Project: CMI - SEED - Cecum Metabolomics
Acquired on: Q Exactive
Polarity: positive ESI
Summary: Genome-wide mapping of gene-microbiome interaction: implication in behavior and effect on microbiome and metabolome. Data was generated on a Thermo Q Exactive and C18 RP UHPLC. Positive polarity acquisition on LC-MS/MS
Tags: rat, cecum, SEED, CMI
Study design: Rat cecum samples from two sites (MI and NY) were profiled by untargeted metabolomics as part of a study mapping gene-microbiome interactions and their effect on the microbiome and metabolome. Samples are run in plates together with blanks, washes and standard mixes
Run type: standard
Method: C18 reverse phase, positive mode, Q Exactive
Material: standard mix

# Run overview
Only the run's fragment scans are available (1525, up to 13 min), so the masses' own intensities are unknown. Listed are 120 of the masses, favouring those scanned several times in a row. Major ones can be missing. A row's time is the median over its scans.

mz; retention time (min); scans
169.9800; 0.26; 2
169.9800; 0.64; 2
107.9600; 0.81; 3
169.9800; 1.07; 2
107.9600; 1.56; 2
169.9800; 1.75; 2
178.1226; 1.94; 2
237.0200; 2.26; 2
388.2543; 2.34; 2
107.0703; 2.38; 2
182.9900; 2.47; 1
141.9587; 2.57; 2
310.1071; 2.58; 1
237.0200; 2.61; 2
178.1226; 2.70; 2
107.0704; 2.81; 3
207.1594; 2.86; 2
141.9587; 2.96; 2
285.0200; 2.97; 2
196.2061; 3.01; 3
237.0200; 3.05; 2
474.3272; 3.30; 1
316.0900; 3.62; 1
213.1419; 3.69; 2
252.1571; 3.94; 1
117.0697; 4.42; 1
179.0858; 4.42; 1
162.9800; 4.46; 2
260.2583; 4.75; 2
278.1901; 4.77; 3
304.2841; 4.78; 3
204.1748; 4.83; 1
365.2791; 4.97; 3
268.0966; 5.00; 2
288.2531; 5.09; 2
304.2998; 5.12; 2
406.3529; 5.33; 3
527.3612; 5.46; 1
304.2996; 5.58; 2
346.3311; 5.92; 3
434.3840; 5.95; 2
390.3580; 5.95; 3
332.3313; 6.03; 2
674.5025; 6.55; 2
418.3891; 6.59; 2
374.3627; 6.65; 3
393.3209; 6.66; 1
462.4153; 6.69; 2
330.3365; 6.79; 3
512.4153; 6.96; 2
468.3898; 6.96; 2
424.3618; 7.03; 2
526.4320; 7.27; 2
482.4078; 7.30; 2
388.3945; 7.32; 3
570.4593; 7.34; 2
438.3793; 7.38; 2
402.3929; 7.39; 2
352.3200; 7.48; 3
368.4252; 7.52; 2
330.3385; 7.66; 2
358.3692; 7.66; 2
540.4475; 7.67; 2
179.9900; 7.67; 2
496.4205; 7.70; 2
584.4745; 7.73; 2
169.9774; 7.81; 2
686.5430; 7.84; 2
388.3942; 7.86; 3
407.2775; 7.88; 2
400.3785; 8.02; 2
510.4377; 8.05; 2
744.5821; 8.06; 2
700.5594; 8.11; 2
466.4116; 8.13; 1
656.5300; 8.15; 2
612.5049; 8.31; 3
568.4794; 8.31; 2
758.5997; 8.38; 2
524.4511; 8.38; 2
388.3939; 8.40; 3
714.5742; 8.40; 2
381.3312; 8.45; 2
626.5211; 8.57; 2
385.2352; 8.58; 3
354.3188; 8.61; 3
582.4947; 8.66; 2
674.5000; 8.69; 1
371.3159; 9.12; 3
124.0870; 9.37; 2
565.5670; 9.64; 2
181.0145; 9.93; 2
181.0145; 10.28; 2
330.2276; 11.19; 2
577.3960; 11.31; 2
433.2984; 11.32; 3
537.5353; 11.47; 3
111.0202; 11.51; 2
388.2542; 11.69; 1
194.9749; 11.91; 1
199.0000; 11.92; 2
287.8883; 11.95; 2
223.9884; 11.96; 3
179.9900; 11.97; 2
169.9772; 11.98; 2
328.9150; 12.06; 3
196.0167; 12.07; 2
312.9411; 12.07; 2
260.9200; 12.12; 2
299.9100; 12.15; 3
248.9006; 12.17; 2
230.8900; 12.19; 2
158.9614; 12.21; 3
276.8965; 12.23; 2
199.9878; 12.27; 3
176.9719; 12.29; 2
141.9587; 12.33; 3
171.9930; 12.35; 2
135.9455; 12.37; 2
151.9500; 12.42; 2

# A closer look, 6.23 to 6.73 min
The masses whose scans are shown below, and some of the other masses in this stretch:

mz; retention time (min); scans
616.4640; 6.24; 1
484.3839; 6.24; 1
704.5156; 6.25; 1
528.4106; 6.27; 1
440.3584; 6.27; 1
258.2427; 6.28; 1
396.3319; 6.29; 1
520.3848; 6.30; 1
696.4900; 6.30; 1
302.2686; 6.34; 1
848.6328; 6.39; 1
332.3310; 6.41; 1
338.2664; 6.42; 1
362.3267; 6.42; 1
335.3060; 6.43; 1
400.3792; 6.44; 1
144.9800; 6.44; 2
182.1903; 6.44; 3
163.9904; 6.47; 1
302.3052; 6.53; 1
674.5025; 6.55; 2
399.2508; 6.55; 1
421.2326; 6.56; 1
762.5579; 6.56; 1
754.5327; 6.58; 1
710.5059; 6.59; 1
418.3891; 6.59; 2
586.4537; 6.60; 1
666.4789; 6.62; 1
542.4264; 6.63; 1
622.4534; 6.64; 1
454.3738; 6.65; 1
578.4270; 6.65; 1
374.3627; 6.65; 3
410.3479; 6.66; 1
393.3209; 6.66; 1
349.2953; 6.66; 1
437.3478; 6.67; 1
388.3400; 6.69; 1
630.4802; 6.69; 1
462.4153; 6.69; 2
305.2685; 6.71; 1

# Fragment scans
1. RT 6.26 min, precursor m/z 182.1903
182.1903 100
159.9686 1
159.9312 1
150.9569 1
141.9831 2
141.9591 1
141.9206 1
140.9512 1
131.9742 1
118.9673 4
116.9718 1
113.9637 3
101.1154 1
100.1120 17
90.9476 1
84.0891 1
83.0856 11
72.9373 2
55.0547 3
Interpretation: Composition C12H24N+; not identified further. Confidence 1.00. Class: Organonitrogen compounds.
Peaks: 55.0547 C4H7+ loss of C8H17N; 83.0856 C6H11+ loss of C6H13N; 100.1120 C6H14N+ loss of C6H10; 182.1903 precursor

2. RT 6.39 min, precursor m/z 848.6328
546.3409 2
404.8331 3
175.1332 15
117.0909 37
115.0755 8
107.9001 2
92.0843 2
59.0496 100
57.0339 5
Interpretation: [M+NH4]+ of C42H86O15, probably CC(O)COC(C)COC(C)COC(C)COC(C)COC(C)COC(C)COC(C)COC(C)COC(C)COC(C)COC(C)COC(C)COC(C)CO. Confidence 0.80. Class: Organooxygen compounds.
Peaks: 57.0339 C3H5O+; 59.0496 C3H7O+; 115.0755 C6H11O2+; 117.0909 C6H13O2+; 175.1332 C9H19O3+
Structure candidates for C42H86O15 [M+NH4]+, most likely first: CC(O)COC(C)COC(C)COC(C)COC(C)COC(C)COC(C)COC(C)COC(C)COC(C)COC(C)COC(C)COC(C)COC(C)CO (0.80); other (0.20)

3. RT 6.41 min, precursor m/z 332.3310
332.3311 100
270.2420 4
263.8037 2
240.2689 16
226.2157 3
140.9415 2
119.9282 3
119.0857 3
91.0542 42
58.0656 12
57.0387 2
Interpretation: Benzyl-dimethyl-tetradecylammonium, CCCCCCCCCCCCCC[N+](C)(C)Cc1ccccc1 or a close isomer (C23H42N, [M]+). Confidence 0.94. Class: Benzene and substituted derivatives.
Peaks: 58.0656 C3H8N+; 91.0542 C7H7+; 119.0857 C9H11+; 240.2689 C16H34N+ loss of C7H8; 332.3311 precursor

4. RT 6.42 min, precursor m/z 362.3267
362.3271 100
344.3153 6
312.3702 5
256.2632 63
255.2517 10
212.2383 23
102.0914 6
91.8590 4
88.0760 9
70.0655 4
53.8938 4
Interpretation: Likely formula C20H43NO4 ([M+H]+, ion C20H44NO4+). Confidence 0.96.
Peaks: 70.0655 C4H8N+; 88.0760 C4H10NO+; 102.0914 C5H12NO+; 212.2383 C14H30N+ loss of C6H14O4; 256.2632 C16H34NO+ loss of C4H10O3; 344.3153 C20H42NO3+ loss of H2O; 362.3271 precursor
Structure candidates for C20H43NO4 [M+H]+, most likely first: CCCCCCCCCCCCN(CCO)CCOCCOCCO (in silico) (0.18); CCCCCCCCCCCCN(CCOCCO)CCOCCO (0.08); other (0.74)

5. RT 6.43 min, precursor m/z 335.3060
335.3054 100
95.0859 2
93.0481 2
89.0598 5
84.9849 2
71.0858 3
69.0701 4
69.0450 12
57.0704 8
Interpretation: By mass alone: 95.0859 C7H11+, 89.0598 C4H9O2+, 71.0858 C5H11+, 69.0701 C5H9+, 69.0450 C3H5N2+, 57.0704 C4H9+.

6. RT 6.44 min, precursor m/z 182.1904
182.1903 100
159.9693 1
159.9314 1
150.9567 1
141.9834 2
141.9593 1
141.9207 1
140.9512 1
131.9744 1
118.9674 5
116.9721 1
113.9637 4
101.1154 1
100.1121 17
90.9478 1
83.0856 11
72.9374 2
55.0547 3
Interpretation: Composition C12H24N+; not identified further. Confidence 1.00. Class: Organonitrogen compounds.
Peaks: 55.0547 C4H7+ loss of C8H17N; 83.0856 C6H11+ loss of C6H13N; 100.1121 C6H14N+ loss of C6H10; 182.1903 precursor

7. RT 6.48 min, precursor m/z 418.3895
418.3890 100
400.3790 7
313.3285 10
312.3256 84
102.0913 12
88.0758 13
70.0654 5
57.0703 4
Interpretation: Likely formula C24H51NO4 ([M+H]+, ion C24H52NO4+). Confidence 0.93. Class: Organonitrogen compounds.
Peaks: 57.0703 C4H9+; 70.0654 C4H8N+; 88.0758 C4H10NO+; 102.0913 C5H12NO+; 312.3256 C20H42NO+ loss of C4H10O3; 400.3790 C24H50NO3+ loss of H2O; 418.3890 precursor
Structure candidates for C24H51NO4 [M+H]+, most likely first: CCCCCCCCCCCCCCCCN(CCO)CCOCCOCCO (in silico) (0.20); other (0.80)

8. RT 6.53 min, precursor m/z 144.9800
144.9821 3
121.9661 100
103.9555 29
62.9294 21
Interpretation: Reads as inorganic or metal-containing ion. This scan alone may not settle the call. Confidence 0.78.

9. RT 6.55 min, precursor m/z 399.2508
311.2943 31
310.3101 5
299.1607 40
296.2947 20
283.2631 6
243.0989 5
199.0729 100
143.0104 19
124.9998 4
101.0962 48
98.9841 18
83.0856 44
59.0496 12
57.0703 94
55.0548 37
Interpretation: Best structure, with high confidence: Tri(butoxyethyl)phosphate, CCCCOCCOP(=O)(OCCOCCCC)OCCOCCCC (C18H39O7P, [M+H]+). Confidence 0.96. Class: Organic phosphoric acids and derivatives.
Peaks: 55.0548 C4H7+; 57.0703 C4H9+ (piece *CCCC); 59.0496 C3H7O+; 83.0856 C6H11+; 98.9841 H4O4P+; 101.0962 C6H13O+ (piece *CCOCCCC); 124.9998 C2H6O4P+; 143.0104 C2H8O5P+; 199.0729 C6H16O5P+; 243.0989 C8H20O6P+ loss of C10H20O; 299.1607 C12H28O6P+ (piece *OP(=O)(OCCOCCCC)OCCOCCCC)
Structure candidates for C18H39O7P [M+H]+, most likely first: Tri(butoxyethyl)phosphate, CCCCOCCOP(=O)(OCCOCCCC)OCCOCCCC (0.96); other (0.04)

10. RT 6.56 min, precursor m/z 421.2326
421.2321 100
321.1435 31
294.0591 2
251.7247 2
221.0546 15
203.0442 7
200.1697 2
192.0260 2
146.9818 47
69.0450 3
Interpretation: Comes out with scan 9, and the two masses fit one molecule, C18H39O7P, as [M+H]+ there and [M+Na]+ here. That would make the ion C18H39NaO7P+.
Peaks: 146.9818 C2H5NaO4P+; 203.0442 C6H13NaO4P+; 221.0546 C6H15NaO5P+; 321.1435 C12H27NaO6P+ loss of C6H12O; 421.2321 precursor
Structure candidates for C18H39O7P [M+Na]+, most likely first: Tri(butoxyethyl)phosphate, CCCCOCCOP(=O)(OCCOCCCC)OCCOCCCC (0.17); other (0.83)

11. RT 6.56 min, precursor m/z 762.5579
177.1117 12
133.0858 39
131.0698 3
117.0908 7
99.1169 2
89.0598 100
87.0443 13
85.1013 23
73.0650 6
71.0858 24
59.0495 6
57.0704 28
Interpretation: Likely formula C37H76O14 ([M+NH4]+, ion C37H80NO14+). Confidence 0.87. Class: Organooxygen compounds.
Peaks: 57.0704 C4H9+; 59.0495 C3H7O+; 71.0858 C5H11+; 73.0650 C4H9O+; 85.1013 C6H13+; 87.0443 C4H7O2+; 89.0598 C4H9O2+; 117.0908 C6H13O2+; 133.0858 C6H13O3+; 177.1117 C8H17O4+
Structure candidates for C37H76O14 [M+NH4]+, most likely first: CCCCCCCCCCCOCCOCCOCCOCCOCCOCCOCCOCCOCCOCCOCCOCCOCCO (0.46); other (0.54)

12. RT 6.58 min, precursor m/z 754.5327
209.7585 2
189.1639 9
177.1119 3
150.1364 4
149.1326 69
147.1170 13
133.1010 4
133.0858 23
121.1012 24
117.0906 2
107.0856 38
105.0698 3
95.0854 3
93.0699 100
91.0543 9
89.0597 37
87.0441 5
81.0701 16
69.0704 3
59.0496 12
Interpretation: By mass alone: 149.1326 C11H17+, 147.1170 C11H15+, 133.0858 C6H13O3+, 121.1012 C9H13+, 107.0856 C8H11+, 93.0699 C7H9+, 91.0543 C7H7+, 89.0597 C4H9O2+, 81.0701 C6H9+, 59.0496 C3H7O+.

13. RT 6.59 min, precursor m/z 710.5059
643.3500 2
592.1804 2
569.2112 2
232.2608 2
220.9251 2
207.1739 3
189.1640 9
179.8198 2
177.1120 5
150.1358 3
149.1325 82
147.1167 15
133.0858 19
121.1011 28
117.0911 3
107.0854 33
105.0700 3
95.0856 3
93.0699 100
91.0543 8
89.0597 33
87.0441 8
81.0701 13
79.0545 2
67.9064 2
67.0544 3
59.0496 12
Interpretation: By mass alone: 149.1325 C11H17+, 147.1167 C11H15+, 133.0858 C6H13O3+, 121.1011 C9H13+, 107.0854 C8H11+, 93.0699 C7H9+, 91.0543 C7H7+, 89.0597 C4H9O2+, 87.0441 C4H7O2+, 81.0701 C6H9+, 59.0496 C3H7O+.

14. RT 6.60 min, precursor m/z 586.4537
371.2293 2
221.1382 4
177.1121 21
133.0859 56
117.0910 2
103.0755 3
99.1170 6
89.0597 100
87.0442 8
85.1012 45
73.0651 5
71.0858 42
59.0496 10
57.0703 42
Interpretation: [M+NH4]+ of C29H60O10; a weak lead is CCCCCCCCCCCOCCOCCOCCOCCOCCOCCOCCOCCOCCO or something close to it. Confidence 0.60. Class: Organooxygen compounds.
Peaks: 57.0703 C4H9+; 59.0496 C3H7O+; 71.0858 C5H11+; 73.0651 C4H9O+; 85.1012 C6H13+; 87.0442 C4H7O2+; 89.0597 C4H9O2+; 99.1170 C7H15+; 133.0859 C6H13O3+; 177.1121 C8H17O4+

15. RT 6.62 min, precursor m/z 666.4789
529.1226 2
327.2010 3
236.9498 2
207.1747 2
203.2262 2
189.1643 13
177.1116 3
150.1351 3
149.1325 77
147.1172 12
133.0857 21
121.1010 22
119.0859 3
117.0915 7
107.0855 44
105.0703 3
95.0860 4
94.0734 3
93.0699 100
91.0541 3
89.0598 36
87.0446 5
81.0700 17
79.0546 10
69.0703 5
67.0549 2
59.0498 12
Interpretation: Tentative formulas, best first: C34H68NO11+ 0.61. Top candidate: [M+NH4]+ of C34H64O11. Under C34H68NO11+: fragments: 189.1643 C14H21+, 149.1325 C11H17+, 147.1172 C11H15+, 133.0857 C6H13O3+, 121.1010 C9H13+, 117.0915 C6H13O2+, 107.0855 C8H11+, 93.0699 C7H9+, 89.0598 C4H9O2+, 87.0446 C4H7O2+, 81.0700 C6H9+, 79.0546 C6H7+, 69.0703 C5H9+, 59.0498 C3H7O+.

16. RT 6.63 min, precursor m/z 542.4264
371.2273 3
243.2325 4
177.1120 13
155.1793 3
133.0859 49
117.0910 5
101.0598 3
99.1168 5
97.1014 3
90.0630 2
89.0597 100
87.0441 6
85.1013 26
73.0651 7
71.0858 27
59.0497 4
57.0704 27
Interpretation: [M+NH4]+ of C27H56O9; a weak lead is CCCCCCCCCCCOCCOCCOCCOCCOCCOCCOCCOCCO or something close to it. Confidence 0.61. Class: Organooxygen compounds.
Peaks: 57.0704 C4H9+; 59.0497 C3H7O+; 71.0858 C5H11+; 73.0651 C4H9O+; 85.1013 C6H13+; 87.0441 C4H7O2+; 89.0597 C4H9O2+; 99.1168 C7H15+; 117.0910 C6H13O2+; 133.0859 C6H13O3+; 177.1120 C8H17O4+

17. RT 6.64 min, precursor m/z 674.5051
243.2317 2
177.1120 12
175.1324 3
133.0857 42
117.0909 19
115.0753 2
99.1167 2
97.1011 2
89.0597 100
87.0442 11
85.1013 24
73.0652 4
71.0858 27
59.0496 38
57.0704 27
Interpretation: [M+NH4]+ of C33H68O12; a weak lead is CCCCCCCCCCCOCCOCCOCCOCCOCCOCCOCCOCCOCCOCCOCCO or something close to it. Confidence 0.65. Class: Organooxygen compounds.
Peaks: 57.0704 C4H9+; 59.0496 C3H7O+; 71.0858 C5H11+; 73.0652 C4H9O+; 85.1013 C6H13+; 87.0442 C4H7O2+; 89.0597 C4H9O2+; 117.0909 C6H13O2+; 133.0857 C6H13O3+; 177.1120 C8H17O4+

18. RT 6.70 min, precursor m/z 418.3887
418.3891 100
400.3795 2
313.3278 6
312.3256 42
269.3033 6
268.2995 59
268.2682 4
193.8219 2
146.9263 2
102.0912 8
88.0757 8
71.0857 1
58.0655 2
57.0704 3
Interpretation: Likely formula C24H51NO4 ([M+H]+, ion C24H52NO4+). Confidence 0.72.
Peaks: 57.0704 C4H9+; 88.0757 C4H10NO+; 102.0912 C5H12NO+; 268.2995 C18H38N+ loss of C6H14O4; 312.3256 C20H42NO+ loss of C4H10O3; 418.3891 precursor
Structure candidates for C24H51NO4 [M+H]+, most likely first: CCCCCCCCCCCCCCCCN(CCOCCO)CCOCCO (0.15); other (0.85)

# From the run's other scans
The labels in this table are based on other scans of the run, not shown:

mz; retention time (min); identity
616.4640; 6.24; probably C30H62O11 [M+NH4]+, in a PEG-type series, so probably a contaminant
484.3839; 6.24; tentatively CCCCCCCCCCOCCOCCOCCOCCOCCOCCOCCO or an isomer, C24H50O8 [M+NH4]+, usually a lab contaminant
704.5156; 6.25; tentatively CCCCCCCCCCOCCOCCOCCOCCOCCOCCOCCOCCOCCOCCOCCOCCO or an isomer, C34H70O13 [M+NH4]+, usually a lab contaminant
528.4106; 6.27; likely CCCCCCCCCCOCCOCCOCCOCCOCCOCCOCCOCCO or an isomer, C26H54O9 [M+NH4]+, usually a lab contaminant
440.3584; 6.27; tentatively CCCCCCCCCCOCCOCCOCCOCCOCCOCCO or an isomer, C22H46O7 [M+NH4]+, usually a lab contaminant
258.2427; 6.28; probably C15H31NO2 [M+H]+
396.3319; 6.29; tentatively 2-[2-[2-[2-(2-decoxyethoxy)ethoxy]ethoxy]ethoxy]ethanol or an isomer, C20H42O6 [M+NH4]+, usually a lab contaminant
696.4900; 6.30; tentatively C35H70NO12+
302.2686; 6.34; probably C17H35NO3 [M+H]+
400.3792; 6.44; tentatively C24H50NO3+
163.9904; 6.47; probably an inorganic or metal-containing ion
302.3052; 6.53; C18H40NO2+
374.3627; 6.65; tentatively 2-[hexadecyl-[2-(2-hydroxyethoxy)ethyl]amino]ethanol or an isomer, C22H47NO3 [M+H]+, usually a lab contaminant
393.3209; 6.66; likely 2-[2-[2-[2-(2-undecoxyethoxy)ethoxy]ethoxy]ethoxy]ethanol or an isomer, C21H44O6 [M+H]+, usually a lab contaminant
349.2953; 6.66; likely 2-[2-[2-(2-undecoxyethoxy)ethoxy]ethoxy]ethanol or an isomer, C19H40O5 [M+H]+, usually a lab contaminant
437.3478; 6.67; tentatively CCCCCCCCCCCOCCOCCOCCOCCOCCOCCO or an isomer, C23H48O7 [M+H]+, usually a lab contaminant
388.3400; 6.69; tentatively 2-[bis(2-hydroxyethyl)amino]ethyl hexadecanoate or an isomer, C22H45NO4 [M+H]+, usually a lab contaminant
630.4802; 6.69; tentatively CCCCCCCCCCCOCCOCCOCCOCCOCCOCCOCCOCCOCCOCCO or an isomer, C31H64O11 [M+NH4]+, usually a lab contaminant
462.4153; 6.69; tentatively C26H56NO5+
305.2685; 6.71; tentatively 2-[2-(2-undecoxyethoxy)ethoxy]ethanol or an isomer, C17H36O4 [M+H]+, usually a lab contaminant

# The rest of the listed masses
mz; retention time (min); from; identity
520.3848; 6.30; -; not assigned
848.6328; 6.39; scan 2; likely CC(O)COC(C)COC(C)COC(C)COC(C)COC(C)COC(C)COC(C)COC(C)COC(C)COC(C)COC(C)COC(C)COC(C)CO, C42H86O15 [M+NH4]+, usually a lab contaminant
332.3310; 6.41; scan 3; Benzyl-dimethyl-tetradecylammonium or an isomer, C23H42N [M]+, usually a lab contaminant
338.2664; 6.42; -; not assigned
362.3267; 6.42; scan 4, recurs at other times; probably C20H43NO4 [M+H]+ (perhaps background, or a peak's tail)
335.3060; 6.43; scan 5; not assigned
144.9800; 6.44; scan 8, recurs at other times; probably an inorganic or metal-containing ion (perhaps background, or a peak's tail)
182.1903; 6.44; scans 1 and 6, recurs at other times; C12H24N+ (perhaps background, or a peak's tail)
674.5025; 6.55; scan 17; tentatively CCCCCCCCCCCOCCOCCOCCOCCOCCOCCOCCOCCOCCOCCOCCO or an isomer, C33H68O12 [M+NH4]+, usually a lab contaminant
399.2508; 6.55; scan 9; Tri(butoxyethyl)phosphate, C18H39O7P [M+H]+, usually a lab contaminant
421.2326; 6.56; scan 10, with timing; probably [M+Na]+ of the molecule that gives 399.2508 (Tri(butoxyethyl)phosphate), usually a lab contaminant
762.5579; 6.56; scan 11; probably C37H76O14 [M+NH4]+
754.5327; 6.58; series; likely a PEG-type polymer or detergent, one of a series 44.026 Da apart in neutral mass
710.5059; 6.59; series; likely a PEG-type polymer or detergent, one of a series 44.026 Da apart in neutral mass
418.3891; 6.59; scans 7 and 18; probably C24H51NO4 [M+H]+
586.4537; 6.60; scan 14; tentatively CCCCCCCCCCCOCCOCCOCCOCCOCCOCCOCCOCCOCCO or an isomer, C29H60O10 [M+NH4]+, usually a lab contaminant
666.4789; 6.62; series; likely a PEG-type polymer or detergent, one of a series 44.026 Da apart in neutral mass
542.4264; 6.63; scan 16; tentatively CCCCCCCCCCCOCCOCCOCCOCCOCCOCCOCCOCCO or an isomer, C27H56O9 [M+NH4]+, usually a lab contaminant
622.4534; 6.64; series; likely a PEG-type polymer or detergent, one of a series 44.026 Da apart in neutral mass
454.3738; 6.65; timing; probably [M+NH4]+ of the molecule that gives 437.3478 (tentatively CCCCCCCCCCCOCCOCCOCCOCCOCCOCCO or an isomer), usually a lab contaminant
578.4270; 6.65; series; likely a PEG-type polymer or detergent, one of a series 44.026 Da apart in neutral mass
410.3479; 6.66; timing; probably [M+NH4]+ of the molecule that gives 393.3209 (C21H44O6), usually a lab contaminant

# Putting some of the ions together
- At 6.55 min, 2 masses probably come from one molecule, Tri(butoxyethyl)phosphate (C18H39O7P), usually a lab contaminant: 399.2508 [M+H]+ and 421.2326 [M+Na]+.
- At 6.66 min, 2 masses probably come from one molecule, likely 2-[2-[2-[2-(2-undecoxyethoxy)ethoxy]ethoxy]ethoxy]ethanol or an isomer (C21H44O6), usually a lab contaminant: 393.3209 [M+H]+ and 410.3479 [M+NH4]+.
- At 6.67 min, 2 masses probably come from one molecule, tentatively CCCCCCCCCCCOCCOCCOCCOCCOCCOCCO or an isomer (C23H48O7), usually a lab contaminant: 437.3478 [M+H]+ and 454.3738 [M+NH4]+.